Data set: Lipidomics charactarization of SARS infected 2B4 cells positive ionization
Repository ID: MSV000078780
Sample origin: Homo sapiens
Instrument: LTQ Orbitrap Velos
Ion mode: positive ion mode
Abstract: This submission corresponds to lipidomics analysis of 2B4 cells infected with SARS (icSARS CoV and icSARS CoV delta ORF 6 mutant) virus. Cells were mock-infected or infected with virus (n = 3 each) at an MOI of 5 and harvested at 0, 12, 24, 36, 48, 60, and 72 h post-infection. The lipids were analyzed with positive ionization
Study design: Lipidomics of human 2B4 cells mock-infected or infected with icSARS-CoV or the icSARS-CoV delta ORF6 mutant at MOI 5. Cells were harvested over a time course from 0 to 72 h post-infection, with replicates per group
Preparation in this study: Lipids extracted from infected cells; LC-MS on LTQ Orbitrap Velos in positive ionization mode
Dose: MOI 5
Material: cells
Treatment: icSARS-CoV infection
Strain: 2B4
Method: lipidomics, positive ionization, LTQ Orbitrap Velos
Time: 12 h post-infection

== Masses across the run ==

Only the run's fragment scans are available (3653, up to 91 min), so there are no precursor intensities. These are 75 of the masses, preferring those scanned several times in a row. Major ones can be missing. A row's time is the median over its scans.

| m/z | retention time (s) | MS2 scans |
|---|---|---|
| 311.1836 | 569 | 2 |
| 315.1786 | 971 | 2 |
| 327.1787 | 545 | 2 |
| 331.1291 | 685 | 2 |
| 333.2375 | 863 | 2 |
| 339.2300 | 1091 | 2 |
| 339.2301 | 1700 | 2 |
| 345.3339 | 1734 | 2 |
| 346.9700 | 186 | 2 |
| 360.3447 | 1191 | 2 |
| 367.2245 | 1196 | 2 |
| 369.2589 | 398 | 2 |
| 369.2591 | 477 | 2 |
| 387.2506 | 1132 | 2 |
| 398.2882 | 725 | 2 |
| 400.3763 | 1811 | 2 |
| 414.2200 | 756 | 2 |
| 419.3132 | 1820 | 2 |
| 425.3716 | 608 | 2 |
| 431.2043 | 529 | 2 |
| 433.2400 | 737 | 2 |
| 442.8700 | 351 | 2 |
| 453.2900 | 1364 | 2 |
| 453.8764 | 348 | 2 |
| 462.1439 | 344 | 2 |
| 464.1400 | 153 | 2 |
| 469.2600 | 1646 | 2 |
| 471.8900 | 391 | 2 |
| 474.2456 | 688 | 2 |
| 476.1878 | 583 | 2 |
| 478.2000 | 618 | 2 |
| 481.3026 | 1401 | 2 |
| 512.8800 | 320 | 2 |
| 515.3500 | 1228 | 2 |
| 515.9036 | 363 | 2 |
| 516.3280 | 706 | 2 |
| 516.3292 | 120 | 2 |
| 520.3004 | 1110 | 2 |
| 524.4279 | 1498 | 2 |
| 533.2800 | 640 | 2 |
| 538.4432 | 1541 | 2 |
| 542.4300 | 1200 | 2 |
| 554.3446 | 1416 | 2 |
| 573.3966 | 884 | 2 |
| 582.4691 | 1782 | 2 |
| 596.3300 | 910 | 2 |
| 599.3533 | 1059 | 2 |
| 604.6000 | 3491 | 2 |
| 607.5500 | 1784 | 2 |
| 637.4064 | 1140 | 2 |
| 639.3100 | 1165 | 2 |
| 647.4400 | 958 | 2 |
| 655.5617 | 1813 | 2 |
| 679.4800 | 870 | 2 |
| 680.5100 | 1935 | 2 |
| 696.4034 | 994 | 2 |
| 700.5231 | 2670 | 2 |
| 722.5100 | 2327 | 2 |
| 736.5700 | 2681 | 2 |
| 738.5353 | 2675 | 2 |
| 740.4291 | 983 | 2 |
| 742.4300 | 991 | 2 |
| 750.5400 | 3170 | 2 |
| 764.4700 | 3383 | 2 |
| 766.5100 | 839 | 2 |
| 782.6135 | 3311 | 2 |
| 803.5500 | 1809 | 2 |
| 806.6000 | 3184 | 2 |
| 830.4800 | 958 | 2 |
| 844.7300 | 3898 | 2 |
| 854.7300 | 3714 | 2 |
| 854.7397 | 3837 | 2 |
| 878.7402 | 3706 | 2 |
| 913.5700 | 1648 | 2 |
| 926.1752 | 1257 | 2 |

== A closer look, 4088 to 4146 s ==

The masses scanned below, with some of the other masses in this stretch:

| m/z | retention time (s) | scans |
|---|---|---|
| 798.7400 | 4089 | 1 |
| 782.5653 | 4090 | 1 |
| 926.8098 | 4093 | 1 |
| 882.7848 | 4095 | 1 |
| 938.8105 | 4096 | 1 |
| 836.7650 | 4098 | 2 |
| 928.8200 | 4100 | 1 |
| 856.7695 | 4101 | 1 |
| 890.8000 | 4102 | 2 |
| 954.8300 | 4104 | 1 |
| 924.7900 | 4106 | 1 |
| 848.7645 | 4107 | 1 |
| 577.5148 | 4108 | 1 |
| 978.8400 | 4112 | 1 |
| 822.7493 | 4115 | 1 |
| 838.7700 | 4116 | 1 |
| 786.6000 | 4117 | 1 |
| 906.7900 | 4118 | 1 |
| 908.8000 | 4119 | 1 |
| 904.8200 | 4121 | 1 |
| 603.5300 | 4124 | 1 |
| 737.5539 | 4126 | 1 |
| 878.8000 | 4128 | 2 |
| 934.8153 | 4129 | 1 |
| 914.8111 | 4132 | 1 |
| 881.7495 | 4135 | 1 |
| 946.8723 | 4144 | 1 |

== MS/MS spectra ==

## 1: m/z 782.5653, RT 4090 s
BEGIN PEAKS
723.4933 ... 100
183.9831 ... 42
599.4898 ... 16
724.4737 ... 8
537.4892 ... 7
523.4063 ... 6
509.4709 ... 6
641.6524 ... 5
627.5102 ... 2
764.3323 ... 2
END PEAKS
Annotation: Tentative composition C42H82NNaO8P+.

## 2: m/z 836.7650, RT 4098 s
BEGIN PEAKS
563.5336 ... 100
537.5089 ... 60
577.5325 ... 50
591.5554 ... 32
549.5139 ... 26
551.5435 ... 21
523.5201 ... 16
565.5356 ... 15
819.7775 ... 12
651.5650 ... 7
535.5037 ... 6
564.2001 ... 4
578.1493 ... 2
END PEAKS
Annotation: Composition C52H102NO6+; not identified further. A better scan would help confirm this.

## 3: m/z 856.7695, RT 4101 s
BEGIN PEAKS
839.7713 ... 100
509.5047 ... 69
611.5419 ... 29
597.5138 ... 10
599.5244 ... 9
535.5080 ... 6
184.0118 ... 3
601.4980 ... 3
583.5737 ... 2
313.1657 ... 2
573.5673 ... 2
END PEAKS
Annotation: Tentative composition C55H102NO5+. Another ion of the same compound would help confirm this. (p = 0.69).
Annotated peaks: 509.5047 = C37H65+; 839.7713 = C55H101NO4+•

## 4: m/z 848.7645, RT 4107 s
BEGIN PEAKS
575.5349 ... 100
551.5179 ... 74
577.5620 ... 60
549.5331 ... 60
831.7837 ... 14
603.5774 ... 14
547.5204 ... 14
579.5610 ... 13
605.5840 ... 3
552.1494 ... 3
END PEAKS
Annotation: Composition C53H102NO6+; not identified further. A better scan would help confirm this.

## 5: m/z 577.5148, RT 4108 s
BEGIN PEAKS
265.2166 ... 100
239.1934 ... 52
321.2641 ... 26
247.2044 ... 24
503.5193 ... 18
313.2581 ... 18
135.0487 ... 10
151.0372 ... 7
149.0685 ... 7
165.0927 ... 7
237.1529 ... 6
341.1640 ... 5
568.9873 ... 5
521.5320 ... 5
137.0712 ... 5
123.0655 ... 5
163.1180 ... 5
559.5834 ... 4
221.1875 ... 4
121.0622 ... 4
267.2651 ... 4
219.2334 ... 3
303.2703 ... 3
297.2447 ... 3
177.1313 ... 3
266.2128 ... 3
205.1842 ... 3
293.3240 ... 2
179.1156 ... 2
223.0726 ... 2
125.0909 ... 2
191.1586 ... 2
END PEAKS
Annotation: Tentative composition C37H69O4+. A better scan would help confirm this.

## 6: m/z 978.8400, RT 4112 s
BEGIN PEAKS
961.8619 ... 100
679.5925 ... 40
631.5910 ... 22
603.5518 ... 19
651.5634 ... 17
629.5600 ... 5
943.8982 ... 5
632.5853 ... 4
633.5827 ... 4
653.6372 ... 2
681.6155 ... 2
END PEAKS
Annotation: Tentative composition C63H112NO6+. A better scan would help confirm this. Much of the strong signal is not assigned to this ion.

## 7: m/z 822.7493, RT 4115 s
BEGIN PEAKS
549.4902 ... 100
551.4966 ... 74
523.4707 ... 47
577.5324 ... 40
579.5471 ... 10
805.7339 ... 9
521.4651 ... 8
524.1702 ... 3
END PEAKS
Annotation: Composition C51H100NO6+; not identified further. A better scan would help confirm this.

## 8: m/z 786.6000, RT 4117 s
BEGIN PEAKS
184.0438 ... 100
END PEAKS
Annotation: Tentative composition C44H85NO8P+.

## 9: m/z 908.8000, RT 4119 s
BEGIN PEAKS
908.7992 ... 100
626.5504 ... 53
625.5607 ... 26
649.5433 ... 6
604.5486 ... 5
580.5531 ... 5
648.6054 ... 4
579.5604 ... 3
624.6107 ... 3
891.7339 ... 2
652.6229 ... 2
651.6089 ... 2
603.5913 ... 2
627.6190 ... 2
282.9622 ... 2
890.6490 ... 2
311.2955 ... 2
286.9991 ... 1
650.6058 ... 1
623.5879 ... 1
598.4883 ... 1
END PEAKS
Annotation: Tentative composition C59H106NO5+. A better scan would help confirm this.

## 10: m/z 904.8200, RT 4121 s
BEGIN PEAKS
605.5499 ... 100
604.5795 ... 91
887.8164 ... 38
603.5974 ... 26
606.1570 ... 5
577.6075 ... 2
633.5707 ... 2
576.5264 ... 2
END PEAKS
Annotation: Composition C57H108NO6+; not identified further. What was isolated is the M+2 isotope of that ion.

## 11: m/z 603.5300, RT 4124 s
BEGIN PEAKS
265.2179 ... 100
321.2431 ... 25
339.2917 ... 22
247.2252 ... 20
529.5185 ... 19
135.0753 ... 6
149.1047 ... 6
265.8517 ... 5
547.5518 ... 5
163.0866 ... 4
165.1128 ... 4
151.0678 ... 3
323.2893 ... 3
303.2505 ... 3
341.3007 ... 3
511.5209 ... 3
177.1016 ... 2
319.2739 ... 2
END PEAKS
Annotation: Tentative composition C39H71O4+.

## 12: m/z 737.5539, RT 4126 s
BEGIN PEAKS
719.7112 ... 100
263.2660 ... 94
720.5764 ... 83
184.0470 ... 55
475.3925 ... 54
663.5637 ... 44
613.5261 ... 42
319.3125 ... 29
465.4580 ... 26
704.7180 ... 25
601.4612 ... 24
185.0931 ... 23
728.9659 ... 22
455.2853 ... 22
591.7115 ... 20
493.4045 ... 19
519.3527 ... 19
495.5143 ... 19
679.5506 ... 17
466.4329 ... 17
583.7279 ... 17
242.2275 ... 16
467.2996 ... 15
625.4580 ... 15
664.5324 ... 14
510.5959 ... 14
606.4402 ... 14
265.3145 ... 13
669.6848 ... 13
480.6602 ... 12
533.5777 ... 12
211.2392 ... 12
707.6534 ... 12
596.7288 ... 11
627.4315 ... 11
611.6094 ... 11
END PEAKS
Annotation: Tentative composition C42H78N2O6P+. A better scan would help confirm this.

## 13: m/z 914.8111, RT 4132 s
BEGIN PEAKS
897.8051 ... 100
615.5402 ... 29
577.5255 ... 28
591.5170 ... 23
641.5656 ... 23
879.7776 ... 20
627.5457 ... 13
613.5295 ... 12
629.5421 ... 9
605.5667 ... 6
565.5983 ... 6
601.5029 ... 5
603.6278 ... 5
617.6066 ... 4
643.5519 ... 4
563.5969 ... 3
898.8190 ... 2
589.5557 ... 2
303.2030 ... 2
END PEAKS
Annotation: Composition C58H108NO6+; not identified further.

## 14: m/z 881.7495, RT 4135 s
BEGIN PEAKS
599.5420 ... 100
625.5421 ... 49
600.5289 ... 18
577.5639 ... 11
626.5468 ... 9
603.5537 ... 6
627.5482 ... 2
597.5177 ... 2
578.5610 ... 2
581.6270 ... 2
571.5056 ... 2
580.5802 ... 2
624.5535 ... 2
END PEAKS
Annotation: Composition C55H102NaO6+; not identified further. A better scan would help confirm this.

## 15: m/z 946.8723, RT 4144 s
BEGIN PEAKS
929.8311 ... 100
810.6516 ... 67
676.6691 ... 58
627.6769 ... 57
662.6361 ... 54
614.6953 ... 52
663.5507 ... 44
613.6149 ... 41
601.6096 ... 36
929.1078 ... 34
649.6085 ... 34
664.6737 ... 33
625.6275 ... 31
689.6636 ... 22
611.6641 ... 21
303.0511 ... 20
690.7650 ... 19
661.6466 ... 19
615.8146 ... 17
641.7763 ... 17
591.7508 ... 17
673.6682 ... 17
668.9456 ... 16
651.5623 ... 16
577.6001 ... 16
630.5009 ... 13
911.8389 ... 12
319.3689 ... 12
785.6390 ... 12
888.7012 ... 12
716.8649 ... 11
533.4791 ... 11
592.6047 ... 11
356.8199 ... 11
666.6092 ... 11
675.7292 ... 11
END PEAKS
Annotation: Tentative composition C60H116NO6+.

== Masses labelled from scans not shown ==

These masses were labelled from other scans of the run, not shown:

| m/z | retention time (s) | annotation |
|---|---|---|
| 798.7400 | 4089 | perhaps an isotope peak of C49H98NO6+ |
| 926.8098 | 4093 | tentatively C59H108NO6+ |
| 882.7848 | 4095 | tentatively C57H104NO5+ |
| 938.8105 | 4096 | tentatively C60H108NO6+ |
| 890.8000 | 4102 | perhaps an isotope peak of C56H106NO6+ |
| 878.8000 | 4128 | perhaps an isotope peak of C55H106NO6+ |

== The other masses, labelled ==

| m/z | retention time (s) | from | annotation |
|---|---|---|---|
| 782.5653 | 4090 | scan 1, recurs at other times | tentatively C42H82NNaO8P+ (perhaps background, or a peak's tail) |
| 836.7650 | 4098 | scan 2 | probably C52H102NO6+ |
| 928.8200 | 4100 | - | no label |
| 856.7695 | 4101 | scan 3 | tentatively C55H102NO5+ |
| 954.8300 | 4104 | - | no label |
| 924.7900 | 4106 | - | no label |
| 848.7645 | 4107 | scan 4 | probably C53H102NO6+ |
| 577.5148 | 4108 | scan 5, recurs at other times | tentatively C37H69O4+ (perhaps background, or a peak's tail) |
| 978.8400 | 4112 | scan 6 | tentatively C63H112NO6+ (the spectrum may be mixed) |
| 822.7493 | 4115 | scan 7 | probably C51H100NO6+ |
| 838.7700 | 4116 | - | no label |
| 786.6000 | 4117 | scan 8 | tentatively C44H85NO8P+ |
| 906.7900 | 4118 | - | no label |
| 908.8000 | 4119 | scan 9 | tentatively C59H106NO5+ |
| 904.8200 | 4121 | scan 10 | perhaps an isotope peak of C57H108NO6+ |
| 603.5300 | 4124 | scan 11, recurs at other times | tentatively C39H71O4+ (perhaps background, or a peak's tail) |
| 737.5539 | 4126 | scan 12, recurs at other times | tentatively C42H78N2O6P+ (perhaps background, or a peak's tail) |
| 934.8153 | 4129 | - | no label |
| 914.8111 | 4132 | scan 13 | probably C58H108NO6+ |
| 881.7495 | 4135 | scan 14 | probably C55H102NaO6+ |
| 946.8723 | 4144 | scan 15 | tentatively C60H116NO6+ |